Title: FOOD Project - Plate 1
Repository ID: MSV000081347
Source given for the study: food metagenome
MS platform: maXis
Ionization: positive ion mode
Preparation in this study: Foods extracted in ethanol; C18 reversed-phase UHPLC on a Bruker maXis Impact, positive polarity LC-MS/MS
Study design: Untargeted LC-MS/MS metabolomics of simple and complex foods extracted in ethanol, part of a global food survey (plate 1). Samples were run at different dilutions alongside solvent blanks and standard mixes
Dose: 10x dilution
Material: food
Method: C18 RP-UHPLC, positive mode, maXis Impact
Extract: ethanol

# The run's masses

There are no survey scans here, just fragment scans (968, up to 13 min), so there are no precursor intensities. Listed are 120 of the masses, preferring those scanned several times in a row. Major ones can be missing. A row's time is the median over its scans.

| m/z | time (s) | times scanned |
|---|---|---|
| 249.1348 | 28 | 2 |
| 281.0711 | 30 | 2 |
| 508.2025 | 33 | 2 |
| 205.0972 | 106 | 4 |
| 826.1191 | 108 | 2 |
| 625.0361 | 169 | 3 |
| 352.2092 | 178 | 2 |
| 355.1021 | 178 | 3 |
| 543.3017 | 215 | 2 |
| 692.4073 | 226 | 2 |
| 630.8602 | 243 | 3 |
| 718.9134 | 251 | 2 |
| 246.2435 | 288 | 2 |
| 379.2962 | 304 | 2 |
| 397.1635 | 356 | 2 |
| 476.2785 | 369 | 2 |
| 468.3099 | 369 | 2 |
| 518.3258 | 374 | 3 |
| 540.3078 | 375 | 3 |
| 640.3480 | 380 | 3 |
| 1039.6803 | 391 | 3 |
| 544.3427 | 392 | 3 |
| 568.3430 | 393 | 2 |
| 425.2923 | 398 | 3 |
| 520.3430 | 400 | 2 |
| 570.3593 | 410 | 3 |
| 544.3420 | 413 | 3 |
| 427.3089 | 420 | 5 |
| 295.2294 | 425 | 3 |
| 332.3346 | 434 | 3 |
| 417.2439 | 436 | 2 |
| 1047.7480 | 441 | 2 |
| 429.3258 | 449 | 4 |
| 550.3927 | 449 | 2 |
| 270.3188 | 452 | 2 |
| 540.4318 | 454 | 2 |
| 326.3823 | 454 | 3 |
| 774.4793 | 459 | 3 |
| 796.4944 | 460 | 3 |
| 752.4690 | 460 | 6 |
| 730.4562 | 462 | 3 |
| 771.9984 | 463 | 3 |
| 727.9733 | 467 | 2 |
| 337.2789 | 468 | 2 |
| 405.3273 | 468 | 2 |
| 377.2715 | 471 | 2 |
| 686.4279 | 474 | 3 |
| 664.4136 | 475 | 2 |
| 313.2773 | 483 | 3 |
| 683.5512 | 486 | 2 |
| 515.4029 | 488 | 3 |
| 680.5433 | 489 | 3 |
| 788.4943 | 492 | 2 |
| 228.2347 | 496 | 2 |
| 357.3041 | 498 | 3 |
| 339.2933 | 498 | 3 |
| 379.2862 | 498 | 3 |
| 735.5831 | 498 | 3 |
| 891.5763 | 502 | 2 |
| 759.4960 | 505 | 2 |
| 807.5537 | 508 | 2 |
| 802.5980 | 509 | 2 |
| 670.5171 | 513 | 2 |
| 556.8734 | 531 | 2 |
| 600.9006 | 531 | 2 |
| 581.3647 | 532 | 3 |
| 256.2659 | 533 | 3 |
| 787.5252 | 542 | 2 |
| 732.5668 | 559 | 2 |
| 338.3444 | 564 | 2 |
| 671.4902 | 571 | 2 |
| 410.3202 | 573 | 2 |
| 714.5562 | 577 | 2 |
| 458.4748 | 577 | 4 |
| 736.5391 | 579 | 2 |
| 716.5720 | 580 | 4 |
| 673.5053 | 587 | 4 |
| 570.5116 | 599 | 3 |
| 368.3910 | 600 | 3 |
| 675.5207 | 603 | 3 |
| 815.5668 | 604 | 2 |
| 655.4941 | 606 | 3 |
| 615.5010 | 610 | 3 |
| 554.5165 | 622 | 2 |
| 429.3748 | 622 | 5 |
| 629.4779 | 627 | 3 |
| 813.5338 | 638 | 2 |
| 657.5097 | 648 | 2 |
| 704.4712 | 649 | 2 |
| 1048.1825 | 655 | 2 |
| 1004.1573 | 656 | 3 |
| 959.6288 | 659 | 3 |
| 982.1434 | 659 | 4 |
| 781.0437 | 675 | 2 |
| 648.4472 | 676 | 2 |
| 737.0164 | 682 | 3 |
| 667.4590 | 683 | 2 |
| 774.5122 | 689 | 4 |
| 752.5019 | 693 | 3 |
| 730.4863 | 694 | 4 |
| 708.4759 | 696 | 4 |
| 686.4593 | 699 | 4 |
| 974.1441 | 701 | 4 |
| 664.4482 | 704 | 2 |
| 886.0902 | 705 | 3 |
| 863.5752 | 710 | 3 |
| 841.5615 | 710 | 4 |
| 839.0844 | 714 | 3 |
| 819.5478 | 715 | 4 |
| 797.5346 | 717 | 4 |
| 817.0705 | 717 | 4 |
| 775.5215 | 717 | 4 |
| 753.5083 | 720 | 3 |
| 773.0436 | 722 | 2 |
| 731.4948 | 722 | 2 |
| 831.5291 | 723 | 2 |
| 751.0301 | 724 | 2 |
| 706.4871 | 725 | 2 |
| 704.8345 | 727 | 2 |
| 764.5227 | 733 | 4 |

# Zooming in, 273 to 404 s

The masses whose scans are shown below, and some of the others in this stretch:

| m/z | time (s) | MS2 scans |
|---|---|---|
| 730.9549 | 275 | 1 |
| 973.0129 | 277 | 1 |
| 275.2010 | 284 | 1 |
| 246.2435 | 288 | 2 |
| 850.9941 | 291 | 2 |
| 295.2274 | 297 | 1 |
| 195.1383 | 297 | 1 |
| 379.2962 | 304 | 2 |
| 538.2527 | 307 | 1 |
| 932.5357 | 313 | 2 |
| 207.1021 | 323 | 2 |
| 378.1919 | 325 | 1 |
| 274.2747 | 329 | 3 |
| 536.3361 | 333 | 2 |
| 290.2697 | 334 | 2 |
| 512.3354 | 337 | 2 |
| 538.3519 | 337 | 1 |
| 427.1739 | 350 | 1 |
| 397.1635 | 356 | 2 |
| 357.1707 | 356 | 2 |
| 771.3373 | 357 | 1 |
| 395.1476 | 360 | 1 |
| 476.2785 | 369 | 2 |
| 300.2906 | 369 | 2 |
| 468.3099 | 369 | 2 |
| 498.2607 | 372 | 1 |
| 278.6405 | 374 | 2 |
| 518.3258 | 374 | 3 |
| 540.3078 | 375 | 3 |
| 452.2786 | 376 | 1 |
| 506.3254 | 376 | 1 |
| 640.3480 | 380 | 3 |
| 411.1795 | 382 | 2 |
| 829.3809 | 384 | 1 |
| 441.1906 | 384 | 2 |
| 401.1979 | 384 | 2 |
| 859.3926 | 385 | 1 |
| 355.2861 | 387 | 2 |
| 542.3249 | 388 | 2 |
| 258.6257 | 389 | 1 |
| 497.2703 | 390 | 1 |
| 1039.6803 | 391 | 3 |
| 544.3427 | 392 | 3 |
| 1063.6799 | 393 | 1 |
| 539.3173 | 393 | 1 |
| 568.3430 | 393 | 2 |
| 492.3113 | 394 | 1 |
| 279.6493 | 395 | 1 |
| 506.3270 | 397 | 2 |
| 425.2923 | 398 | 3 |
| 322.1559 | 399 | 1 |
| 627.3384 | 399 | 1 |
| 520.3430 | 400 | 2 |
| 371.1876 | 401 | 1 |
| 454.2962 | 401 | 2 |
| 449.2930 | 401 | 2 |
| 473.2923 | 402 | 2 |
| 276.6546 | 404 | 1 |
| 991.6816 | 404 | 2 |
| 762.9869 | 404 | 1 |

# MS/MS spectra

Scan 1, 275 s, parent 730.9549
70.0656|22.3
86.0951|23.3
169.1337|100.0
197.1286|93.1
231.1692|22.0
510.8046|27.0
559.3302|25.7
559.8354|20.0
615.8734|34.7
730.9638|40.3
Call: By mass alone: 86.0951 C5H12N+, 70.0656 C4H8N+.

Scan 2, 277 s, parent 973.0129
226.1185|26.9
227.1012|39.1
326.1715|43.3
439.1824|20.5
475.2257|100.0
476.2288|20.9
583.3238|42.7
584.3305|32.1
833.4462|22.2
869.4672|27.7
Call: Unassigned.

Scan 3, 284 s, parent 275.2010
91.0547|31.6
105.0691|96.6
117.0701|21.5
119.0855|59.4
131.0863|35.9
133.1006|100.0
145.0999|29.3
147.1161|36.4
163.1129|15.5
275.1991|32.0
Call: The ion is C18H27O2+. Confidence 1.00. Class: Fatty Acyls.
Peak formulas, by exact mass:
- 91.0547 = C7H7+ (C11H20O2 lost)
- 105.0691 = C8H9+ (C10H18O2 lost)
- 117.0701 = C9H9+ (C9H18O2 lost)
- 119.0855 = C9H11+ (C9H16O2 lost)
- 131.0863 = C10H11+ (C8H16O2 lost)
- 133.1006 = C10H13+ (C8H14O2 lost)
- 145.0999 = C11H13+ (C7H14O2 lost)
- 147.1161 = C11H15+ (C7H12O2 lost)
- 163.1129 = C11H15O+ (C7H12O lost)
- 275.1991 = C18H27O2+ precursor

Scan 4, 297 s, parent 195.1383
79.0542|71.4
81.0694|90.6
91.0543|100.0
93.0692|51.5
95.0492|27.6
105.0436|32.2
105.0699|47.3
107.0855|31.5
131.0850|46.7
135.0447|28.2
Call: The ion is C12H19O2+. Confidence 1.00.
Peak formulas, by exact mass:
- 79.0542 = C6H7+ (C6H12O2 lost)
- 81.0694 = C6H9+ (C6H10O2 lost)
- 91.0543 = C7H7+ (C5H12O2 lost)
- 93.0692 = C7H9+ (C5H10O2 lost)
- 95.0492 = C6H7O+ (C6H12O lost)
- 105.0699 = C8H9+ (C4H10O2 lost)
- 107.0855 = C8H11+ (C4H8O2 lost)
- 131.0850 = C10H11+

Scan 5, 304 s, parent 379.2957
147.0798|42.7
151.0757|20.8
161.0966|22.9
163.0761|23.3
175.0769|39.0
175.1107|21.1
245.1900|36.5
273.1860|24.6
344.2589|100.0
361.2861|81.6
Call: Tentative composition C22H39N2O3+. Confidence 0.54.
Peak formulas, by exact mass:
- 147.0798 = C10H11O+
- 151.0757 = C9H11O2+
- 161.0966 = C11H13O+
- 163.0761 = C10H11O2+
- 175.0769 = C11H11O2+
- 175.1107 = C12H15O+
- 245.1900 = C17H25O+ (C5H14N2O2 lost)
- 344.2589 = C22H34NO2+ (H2O + NH3 lost)
- 361.2861 = C22H37N2O2+ (H2O lost)

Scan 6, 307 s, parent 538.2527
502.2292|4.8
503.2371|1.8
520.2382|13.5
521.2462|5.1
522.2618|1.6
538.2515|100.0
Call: Neutral losses: H2O to 520.2382, 2 H2O to 502.2292.

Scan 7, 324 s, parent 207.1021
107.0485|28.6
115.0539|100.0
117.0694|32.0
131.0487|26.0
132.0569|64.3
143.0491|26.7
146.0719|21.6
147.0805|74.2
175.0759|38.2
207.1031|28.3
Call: The ion is C12H15O3+. Confidence 1.00.
Peak formulas, by exact mass:
- 107.0485 = C7H7O+ (C5H8O2 lost)
- 115.0539 = C9H7+ (C3H8O3 lost)
- 117.0694 = C9H9+ (C3H6O3 lost)
- 131.0487 = C9H7O+ (C3H8O2 lost)
- 143.0491 = C10H7O+
- 147.0805 = C10H11O+ (C2H4O2 lost)
- 175.0759 = C11H11O2+ (CH4O lost)
- 207.1031 = C12H15O3+ precursor

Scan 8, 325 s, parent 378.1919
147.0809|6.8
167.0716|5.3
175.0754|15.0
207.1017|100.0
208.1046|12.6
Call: Likely formula C20H24O6 ([M+NH4]+, ion C20H28NO6+). Confidence 0.76.
Candidates for C20H24O6 [M+NH4]+, with the chance of each:
- COc1cc(C2CC(C)c3cc(OC)c(O)c(OC)c32)cc(OC)c1O: 18%
- COc1cc(C=CC(C)c2cc(OC)c(O)c(OC)c2)cc(OC)c1O: 9%
- COc1cc(C2CCCc3cc(OC)c(O)c(OC)c32)cc(OC)c1O (in silico): 3%
- not listed: 70%
Peak formulas, by exact mass:
- 147.0809 = C10H11O+
- 167.0716 = C9H11O3+
- 175.0754 = C11H11O2+
- 207.1017 = C12H15O3+ (C8H13NO3 lost)

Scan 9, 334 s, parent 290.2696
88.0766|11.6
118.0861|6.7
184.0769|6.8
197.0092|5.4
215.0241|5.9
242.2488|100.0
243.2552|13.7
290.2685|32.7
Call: Likely formula C16H35NO3 ([M+H]+, ion C16H36NO3+). Confidence 0.80. Class: Organonitrogen compounds.
Candidates for C16H35NO3 [M+H]+, with the chance of each:
- N,N-bis(2-hydroxyethyl)dodecan-1-amine oxide, CCCCCCCCCCCC[N+]([O-])(CCO)CCO: 46%
- not listed: 54%
Peak formulas, by exact mass:
- 88.0766 = C4H10NO+
- 118.0861 = C5H12NO2+ (C11H24O lost)
- 242.2488 = C15H32NO+ (CH4O2 lost)
- 290.2685 = C16H36NO3+ precursor

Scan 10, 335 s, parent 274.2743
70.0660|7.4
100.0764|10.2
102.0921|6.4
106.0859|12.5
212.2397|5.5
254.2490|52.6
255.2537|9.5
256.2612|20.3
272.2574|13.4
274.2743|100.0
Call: The ion is C16H36NO2+.

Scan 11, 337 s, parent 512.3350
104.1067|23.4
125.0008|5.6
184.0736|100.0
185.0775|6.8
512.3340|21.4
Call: By mass alone: 104.1067 C5H14NO+. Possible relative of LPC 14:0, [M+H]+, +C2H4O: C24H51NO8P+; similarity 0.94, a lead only.

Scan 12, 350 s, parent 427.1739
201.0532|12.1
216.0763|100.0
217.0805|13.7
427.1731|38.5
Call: Likely formula C22H28O7 ([M+Na]+, ion C22H28NaO7+). Confidence 0.85.
Candidates for C22H28O7 [M+Na]+, with the chance of each:
- C=CCc1cc(OC)c(OC(C)C(O)c2cc(OC)c(O)c(OC)c2)c(OC)c1: 17%
- C=CCc1cc(OC)c(OC(C)C(O)c2cc(O)c(OC)c(OC)c2)c(OC)c1: 12%
- not listed: 71%

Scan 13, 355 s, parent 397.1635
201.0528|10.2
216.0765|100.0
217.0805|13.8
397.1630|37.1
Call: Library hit: 4-[2-(2,6-dimethoxy-4-prop-2-enylphenoxy)-1-hydroxypropyl]-2-methoxyphenol; C21H26O6; [M+Na]+; C=CCc1cc(OC)c(OC(C)C(O)c2ccc(O)c(OC)c2)c(OC)c1.

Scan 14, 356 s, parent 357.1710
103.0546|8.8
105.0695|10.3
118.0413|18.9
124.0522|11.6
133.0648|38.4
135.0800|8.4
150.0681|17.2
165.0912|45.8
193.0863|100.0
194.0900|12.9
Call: C21H26O6, seen as [M+H-H2O]+. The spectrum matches 4-[2-(2,6-dimethoxy-4-prop-2-enylphenoxy)-1-hydroxypropyl]-2-methoxyphenol, c1cc(C(O)C(C)Oc2c(OC)cc(CC=C)cc2OC)cc(OC)c1O (MSI level 2).
Peak formulas, by exact mass:
- 103.0546 = C8H7+
- 105.0695 = C8H9+
- 133.0648 = C9H9O+
- 135.0800 = C9H11O+
- 165.0912 = C10H13O2+ (C11H12O3 lost)
- 193.0863 = C11H13O3+ (piece *Oc1c(OC)cc(CC=C)cc1OC)

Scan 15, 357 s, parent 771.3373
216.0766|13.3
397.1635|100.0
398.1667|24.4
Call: Appears at about the same time as scan 13, and the two masses fit one molecule, C21H26O6, as [M+Na]+ there and [2M+Na]+ here. The ion is then C42H52NaO12+.

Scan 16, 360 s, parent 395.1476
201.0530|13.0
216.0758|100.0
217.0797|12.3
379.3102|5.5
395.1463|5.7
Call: Likely formula C21H24O6 ([M+Na]+, ion C21H24NaO6+). Confidence 0.96.
Candidates for C21H24O6 [M+Na]+, with the chance of each:
- C=CCc1cc(OC)c(OC(C)C(O)c2ccc3c(c2)OCO3)c(OC)c1: 44%
- not listed: 56%

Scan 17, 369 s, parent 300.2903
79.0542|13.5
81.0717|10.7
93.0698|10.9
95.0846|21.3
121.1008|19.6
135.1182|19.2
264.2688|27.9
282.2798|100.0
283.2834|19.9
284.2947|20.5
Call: The ion is C18H38NO2+. Confidence 1.00.
Peak formulas, by exact mass:
- 79.0542 = C6H7+
- 81.0717 = C6H9+
- 93.0698 = C7H9+
- 95.0846 = C7H11+
- 121.1008 = C9H13+
- 135.1182 = C10H15+
- 264.2688 = C18H34N+ (2 H2O lost)
- 282.2798 = C18H36NO+ (H2O lost)

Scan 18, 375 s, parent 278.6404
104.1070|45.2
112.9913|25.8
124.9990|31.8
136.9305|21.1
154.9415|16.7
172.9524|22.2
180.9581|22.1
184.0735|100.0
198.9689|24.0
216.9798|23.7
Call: Unknown.

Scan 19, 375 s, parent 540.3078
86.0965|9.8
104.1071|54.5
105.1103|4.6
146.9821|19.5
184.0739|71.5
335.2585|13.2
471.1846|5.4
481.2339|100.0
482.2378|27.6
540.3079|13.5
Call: Likely formula C26H48NO7P ([M+Na]+, ion C26H48NNaO7P+). Confidence 0.95. Class: Glycerophospholipids.
Peak formulas, by exact mass:
- 86.0965 = C5H12N+
- 104.1071 = C5H14NO+
- 146.9821 = C2H5NaO4P+
- 481.2339 = C23H39NaO7P+ (C3H9N lost)
- 540.3079 = C26H48NNaO7P+ precursor

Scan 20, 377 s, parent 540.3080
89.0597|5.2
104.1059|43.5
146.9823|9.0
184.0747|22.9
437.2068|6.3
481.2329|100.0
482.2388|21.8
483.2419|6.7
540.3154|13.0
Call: Likely formula C26H48NO7P ([M+Na]+, ion C26H48NNaO7P+). Confidence 0.96. Class: Glycerophospholipids.
Peak formulas, by exact mass:
- 104.1059 = C5H14NO+
- 437.2068 = C21H35NaO6P+ (C5H13NO lost)
- 481.2329 = C23H39NaO7P+ (C3H9N lost)

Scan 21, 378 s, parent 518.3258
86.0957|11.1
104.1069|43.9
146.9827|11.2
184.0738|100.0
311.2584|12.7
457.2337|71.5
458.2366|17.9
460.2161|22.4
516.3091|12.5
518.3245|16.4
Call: Elutes with scan 19, and the two masses fit one molecule, C26H48NO7P, as [M+Na]+ there and [M+H]+ here. So this ion is probably C26H49NO7P+.
Peak formulas, by exact mass:
- 86.0957 = C5H12N+
- 104.1069 = C5H14NO+
- 146.9827 = C4H4O4P+
- 311.2584 = C19H35O3+
- 518.3245 = C26H49NO7P+ precursor

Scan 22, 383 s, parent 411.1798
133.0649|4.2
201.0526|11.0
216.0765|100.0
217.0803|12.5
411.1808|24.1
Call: Likely formula C22H28O6 ([M+Na]+, ion C22H28NaO6+). Confidence 0.97.
Peak formulas, by exact mass:
- 133.0649 = C9H9O+
- 411.1808 = C22H28NaO6+ precursor

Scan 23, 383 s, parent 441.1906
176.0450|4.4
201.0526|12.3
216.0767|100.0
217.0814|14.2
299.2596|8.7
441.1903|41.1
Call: [M+Na]+ of 2-(4-Allyl-2,6-dimethoxyphenoxy)-1-(3,4,5-trimethoxyphenyl)-1-propanol (C23H30O7); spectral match. C=CCc1cc(OC)c(OC(C)C(O)c2cc(OC)c(OC)c(OC)c2)c(OC)c1

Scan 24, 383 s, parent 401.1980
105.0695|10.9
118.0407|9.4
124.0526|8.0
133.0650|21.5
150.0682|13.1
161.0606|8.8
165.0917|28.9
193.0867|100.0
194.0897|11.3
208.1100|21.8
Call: [M+H-H2O]+, C23H30O7, C=CCc1cc(OC)c(OC(C)C(O)c2cc(OC)c(OC)c(OC)c2)c(OC)c1, 2-(4-Allyl-2,6-dimethoxyphenoxy)-1-(3,4,5-trimethoxyphenyl)-1-propanol [level 2]. Compound class: Lignans, neolignans and related compounds.
Peak formulas, by exact mass:
- 105.0695 = C8H9+
- 133.0650 = C9H9O+
- 161.0606 = C10H9O2+
- 165.0917 = C10H13O2+
- 193.0867 = C11H13O3+ (piece *Oc1c(OC)cc(CC=C)cc1OC)

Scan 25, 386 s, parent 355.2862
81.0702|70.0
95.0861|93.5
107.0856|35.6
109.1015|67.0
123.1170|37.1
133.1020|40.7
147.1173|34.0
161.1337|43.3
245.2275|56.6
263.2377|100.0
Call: Likely formula C21H38O4 ([M+H]+, ion C21H39O4+). Confidence 0.95.
Peak formulas, by exact mass:
- 81.0702 = C6H9+
- 95.0861 = C7H11+
- 107.0856 = C8H11+
- 109.1015 = C8H13+
- 123.1170 = C9H15+
- 133.1020 = C10H13+
- 147.1173 = C11H15+
- 161.1337 = C12H17+
- 245.2275 = C18H29+
- 263.2377 = C18H31O+ (C3H8O3 lost)

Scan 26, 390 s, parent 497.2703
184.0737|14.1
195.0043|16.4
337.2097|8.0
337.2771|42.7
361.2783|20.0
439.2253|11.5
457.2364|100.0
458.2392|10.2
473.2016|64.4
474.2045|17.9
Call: Tentative composition C24H43NaO7P+. Another ion of the same compound would help confirm this.

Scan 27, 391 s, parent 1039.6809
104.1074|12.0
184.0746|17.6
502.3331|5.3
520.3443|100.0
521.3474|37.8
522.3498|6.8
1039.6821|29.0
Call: Tentative composition C52H101N2O14P2+. Some main peaks are unassigned, so the spectrum may be mixed.

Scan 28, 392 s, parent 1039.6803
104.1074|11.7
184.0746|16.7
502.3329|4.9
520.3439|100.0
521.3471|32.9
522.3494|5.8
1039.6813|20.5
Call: Tentative composition C52H101N2O14P2+. This scan alone may not settle the call. Some main peaks are unassigned, so the spectrum may be mixed.

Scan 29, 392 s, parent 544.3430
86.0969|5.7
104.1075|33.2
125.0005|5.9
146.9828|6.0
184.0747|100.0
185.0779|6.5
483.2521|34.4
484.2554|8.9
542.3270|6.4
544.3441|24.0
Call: Likely the lipid LPC 20:4 (C28H50NO7P, [M+H]+). Confidence 0.73.
Peak formulas, by exact mass:
- 86.0969 = C5H12N+
- 104.1075 = C5H14NO+
- 125.0005 = C2H6O4P+
- 146.9828 = C4H4O4P+
- 544.3441 = C28H51NO7P+ precursor

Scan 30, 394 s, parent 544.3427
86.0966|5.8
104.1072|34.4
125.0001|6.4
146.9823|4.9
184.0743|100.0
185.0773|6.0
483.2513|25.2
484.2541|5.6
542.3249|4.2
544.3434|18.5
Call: Likely the lipid LPC 20:4 (C28H50NO7P, [M+H]+). Confidence 0.73.
Peak formulas, by exact mass:
- 86.0966 = C5H12N+
- 104.1072 = C5H14NO+
- 125.0001 = C2H6O4P+
- 146.9823 = C4H4O4P+
- 544.3434 = C28H51NO7P+ precursor

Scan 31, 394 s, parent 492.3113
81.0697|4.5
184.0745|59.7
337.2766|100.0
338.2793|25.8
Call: Level 3: LPC 16:2 | C24H46NO7P | [M+H]+.
Peak formulas, by exact mass:
- 81.0697 = C6H9+
- 337.2766 = C21H37O3+ (C3H10NO4P lost)

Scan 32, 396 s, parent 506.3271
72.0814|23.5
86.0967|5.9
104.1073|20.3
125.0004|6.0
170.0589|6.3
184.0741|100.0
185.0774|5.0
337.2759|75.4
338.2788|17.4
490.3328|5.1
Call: Likely formula C25H48NO7P ([M+H]+, ion C25H49NO7P+). Confidence 0.98. Class: Glycerophospholipids.
Candidates for C25H48NO7P [M+H]+, with the chance of each:
- CCCCCC=CCC=CCCCCCCCC(=O)OCC(O)COP(=O)(O)OCCN(C)C (in silico): 19%
- CCCCCC=CCC=CCCCCCCCC(=O)OC(CO)COP(=O)(O)OCCN(C)C: 7%
- not listed: 74%
Peak formulas, by exact mass:
- 72.0814 = C4H10N+
- 86.0967 = C5H12N+
- 104.1073 = C5H14NO+
- 125.0004 = C2H6O4P+
- 337.2759 = C21H37O3+ (C4H12NO4P lost)

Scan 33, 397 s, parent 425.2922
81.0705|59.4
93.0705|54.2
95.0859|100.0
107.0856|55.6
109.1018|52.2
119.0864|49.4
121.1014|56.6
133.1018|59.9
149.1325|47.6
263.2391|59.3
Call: The ion is C24H41O6+. Confidence 0.99.
Peak formulas, by exact mass:
- 81.0705 = C6H9+
- 93.0705 = C7H9+
- 95.0859 = C7H11+
- 107.0856 = C8H11+
- 109.1018 = C8H13+
- 119.0864 = C9H11+
- 121.1014 = C9H13+
- 133.1018 = C10H13+
- 149.1325 = C11H17+
- 263.2391 = C18H31O+ (C6H10O5 lost)

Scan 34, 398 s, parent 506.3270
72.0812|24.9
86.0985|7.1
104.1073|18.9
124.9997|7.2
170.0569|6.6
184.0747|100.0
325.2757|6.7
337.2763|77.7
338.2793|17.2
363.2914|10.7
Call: Likely formula C25H48NO7P ([M+H]+, ion C25H49NO7P+). Confidence 0.91. Class: Glycerophospholipids. This scan alone may not settle the call.
Candidates for C25H48NO7P [M+H]+, with the chance of each:
- CCCCCC=CCC=CCCCCCCCC(=O)OCC(O)COP(=O)(O)OCCN(C)C (in silico): 17%
- CCCCCC=CCC=CCCCCCCCC(=O)OC(CO)COP(=O)(O)OCCN(C)C: 6%
- not listed: 77%
Peak formulas, by exact mass:
- 72.0812 = C4H10N+
- 104.1073 = C5H14NO+
- 124.9997 = C2H6O4P+
- 170.0569 = C4H13NO4P+
- 325.2757 = C20H37O3+ (C5H12NO4P lost)
- 363.2914 = C23H39O3+

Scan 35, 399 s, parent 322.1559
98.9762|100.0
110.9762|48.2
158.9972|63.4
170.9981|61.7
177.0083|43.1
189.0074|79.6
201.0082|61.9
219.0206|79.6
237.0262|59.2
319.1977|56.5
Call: No annotation.

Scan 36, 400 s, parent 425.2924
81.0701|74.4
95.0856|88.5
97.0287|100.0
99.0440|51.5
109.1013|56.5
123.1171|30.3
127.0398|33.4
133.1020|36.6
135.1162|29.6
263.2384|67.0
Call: The ion is C24H41O6+. This scan alone may not settle the call. Confidence 0.97.
Peak formulas, by exact mass:
- 81.0701 = C6H9+
- 95.0856 = C7H11+
- 97.0287 = C5H5O2+
- 99.0440 = C5H7O2+
- 109.1013 = C8H13+
- 123.1171 = C9H15+
- 127.0398 = C6H7O3+
- 133.1020 = C10H13+
- 135.1162 = C10H15+
- 263.2384 = C18H31O+ (C6H10O5 lost)

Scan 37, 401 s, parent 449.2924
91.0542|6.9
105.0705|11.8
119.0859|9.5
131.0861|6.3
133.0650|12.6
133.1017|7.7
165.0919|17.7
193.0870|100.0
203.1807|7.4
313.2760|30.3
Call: By mass alone: 119.0859 C9H11+. Tentative formulas, best first: C26H41O6+ 0.47; C27H37N4O2+ 0.17.

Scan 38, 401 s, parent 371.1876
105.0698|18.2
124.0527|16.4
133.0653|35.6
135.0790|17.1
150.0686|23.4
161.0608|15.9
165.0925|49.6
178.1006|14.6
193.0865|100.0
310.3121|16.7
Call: Tentatively C=CCc1cc(OC)c(OC(C)C(O)c2ccc(OC)c(OC)c2)c(OC)c1 (C22H28O6, [M+H-H2O]+). Confidence 0.53.
Candidates for C22H28O6 [M+H-H2O]+, with the chance of each:
- C=CCc1cc(OC)c(OC(C)C(O)c2ccc(OC)c(OC)c2)c(OC)c1: 53%
- C=CCc1cc(OC)c(OC(C)C(OC)c2ccc(O)c(OC)c2)c(OC)c1: 11%
- not listed: 36%
Peak formulas, by exact mass:
- 105.0698 = C8H9+
- 133.0653 = C9H9O+
- 135.0790 = C9H11O+
- 161.0608 = C10H9O2+
- 165.0925 = C10H13O2+
- 193.0865 = C11H13O3+ (C11H14O2 lost)

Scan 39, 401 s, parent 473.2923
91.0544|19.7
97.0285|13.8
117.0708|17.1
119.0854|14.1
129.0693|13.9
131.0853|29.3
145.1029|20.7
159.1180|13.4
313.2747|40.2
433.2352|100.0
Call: Not annotated.

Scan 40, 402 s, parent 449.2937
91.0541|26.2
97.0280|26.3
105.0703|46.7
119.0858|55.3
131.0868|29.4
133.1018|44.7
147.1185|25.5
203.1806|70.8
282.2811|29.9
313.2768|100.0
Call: By mass alone: 105.0703 C8H9+. Tentative formulas, best first: C27H37N4O2+ 0.12.

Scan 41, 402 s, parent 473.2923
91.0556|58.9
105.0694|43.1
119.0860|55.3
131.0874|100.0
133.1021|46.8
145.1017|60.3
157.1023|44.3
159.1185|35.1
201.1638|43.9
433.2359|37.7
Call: By mass alone: 119.0860 C9H11+.

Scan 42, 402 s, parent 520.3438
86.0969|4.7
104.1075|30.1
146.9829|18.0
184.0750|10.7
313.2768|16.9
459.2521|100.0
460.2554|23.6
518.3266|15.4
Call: Tentative composition C26H51NO7P+. This scan alone may not settle the call.

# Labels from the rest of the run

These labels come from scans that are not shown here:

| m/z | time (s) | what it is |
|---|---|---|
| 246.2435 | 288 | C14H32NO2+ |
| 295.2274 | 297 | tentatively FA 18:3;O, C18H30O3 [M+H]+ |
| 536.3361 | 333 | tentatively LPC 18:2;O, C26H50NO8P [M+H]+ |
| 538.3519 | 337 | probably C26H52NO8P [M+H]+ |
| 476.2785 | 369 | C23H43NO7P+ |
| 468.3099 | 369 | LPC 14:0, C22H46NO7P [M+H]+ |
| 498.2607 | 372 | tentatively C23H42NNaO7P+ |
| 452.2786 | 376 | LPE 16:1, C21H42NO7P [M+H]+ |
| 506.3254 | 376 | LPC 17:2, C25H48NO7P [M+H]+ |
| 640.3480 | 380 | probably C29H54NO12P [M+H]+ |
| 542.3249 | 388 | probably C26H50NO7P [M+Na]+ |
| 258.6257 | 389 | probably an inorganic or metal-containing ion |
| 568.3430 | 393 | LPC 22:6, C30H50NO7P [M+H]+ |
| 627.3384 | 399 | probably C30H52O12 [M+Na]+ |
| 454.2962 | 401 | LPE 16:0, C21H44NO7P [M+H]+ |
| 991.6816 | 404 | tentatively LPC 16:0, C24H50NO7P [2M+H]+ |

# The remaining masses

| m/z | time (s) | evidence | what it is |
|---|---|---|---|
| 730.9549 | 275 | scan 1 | no label |
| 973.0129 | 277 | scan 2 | no label |
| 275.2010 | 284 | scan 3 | C18H27O2+ |
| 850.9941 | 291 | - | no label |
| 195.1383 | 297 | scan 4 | C12H19O2+ |
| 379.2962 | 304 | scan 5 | tentatively C22H39N2O3+ |
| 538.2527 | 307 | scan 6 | no label |
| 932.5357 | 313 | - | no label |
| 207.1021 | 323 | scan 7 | C12H15O3+ |
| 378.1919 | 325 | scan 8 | probably C20H24O6 [M+NH4]+ |
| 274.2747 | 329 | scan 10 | probably C16H36NO2+ |
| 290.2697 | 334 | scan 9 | probably C16H35NO3 [M+H]+ |
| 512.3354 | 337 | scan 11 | no label |
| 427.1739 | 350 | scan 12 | probably C22H28O7 [M+Na]+ |
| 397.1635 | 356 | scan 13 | putatively 4-[2-(2,6-dimethoxy-4-prop-2-enylphenoxy)-1-hydroxypropyl]-2-methoxyphenol, C21H26O6 [M+Na]+ |
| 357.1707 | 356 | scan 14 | putatively 4-[2-(2,6-dimethoxy-4-prop-2-enylphenoxy)-1-hydroxypropyl]-2-methoxyphenol, C21H26O6 [M+H-H2O]+ |
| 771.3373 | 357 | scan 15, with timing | probably [2M+Na]+ of the molecule that gives 397.1635 (C21H26O6) |
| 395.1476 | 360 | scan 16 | probably C21H24O6 [M+Na]+ |
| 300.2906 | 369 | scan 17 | C18H38NO2+ |
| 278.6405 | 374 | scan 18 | no label |
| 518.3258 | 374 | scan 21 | probably C26H48NO7P [M+H]+ |
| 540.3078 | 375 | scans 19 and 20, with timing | probably [M+Na]+ of the molecule that gives 518.3258 (C26H48NO7P) |
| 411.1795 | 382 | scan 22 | probably C22H28O6 [M+Na]+ |
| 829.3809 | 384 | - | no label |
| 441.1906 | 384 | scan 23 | putatively 2-(4-Allyl-2,6-dimethoxyphenoxy)-1-(3,4,5-trimethoxyphenyl)-1-propanol, C23H30O7 [M+Na]+ |
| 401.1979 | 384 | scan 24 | putatively 2-(4-Allyl-2,6-dimethoxyphenoxy)-1-(3,4,5-trimethoxyphenyl)-1-propanol, C23H30O7 [M+H-H2O]+ |
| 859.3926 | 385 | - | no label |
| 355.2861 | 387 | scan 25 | probably C21H38O4 [M+H]+ |
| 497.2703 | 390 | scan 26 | tentatively C24H43NaO7P+ |
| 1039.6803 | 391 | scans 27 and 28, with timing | probably [2M+H]+ of the molecule that gives 542.3249 (C26H50NO7P) |
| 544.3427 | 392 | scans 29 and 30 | likely LPC 20:4, C28H50NO7P [M+H]+ |
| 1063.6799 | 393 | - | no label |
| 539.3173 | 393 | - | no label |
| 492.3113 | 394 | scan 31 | LPC 16:2, C24H46NO7P [M+H]+ |
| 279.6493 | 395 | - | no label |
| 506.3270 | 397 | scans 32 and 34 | probably C25H48NO7P [M+H]+ |
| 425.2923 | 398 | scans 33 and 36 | C24H41O6+ |
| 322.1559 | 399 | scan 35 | no label |
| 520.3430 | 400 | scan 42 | tentatively C26H51NO7P+ |
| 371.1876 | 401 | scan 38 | tentatively C=CCc1cc(OC)c(OC(C)C(O)c2ccc(OC)c(OC)c2)c(OC)c1, C22H28O6 [M+H-H2O]+ |
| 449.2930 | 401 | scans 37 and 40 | no label |
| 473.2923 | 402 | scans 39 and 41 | no label |
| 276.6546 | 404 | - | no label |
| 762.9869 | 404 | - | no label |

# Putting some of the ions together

- At 356 s, 2 masses probably come from one molecule, putatively 4-[2-(2,6-dimethoxy-4-prop-2-enylphenoxy)-1-hydroxypropyl]-2-methoxyphenol (C21H26O6): 397.1635 [M+Na]+ and 771.3373 [2M+Na]+.
- At 374 s, 2 masses probably come from one molecule, C26H48NO7P: 518.3258 [M+H]+ and 540.3078 [M+Na]+.
- At 388 s, 2 masses probably come from one molecule, C26H50NO7P: 542.3249 [M+Na]+ and 1039.6803 [2M+H]+.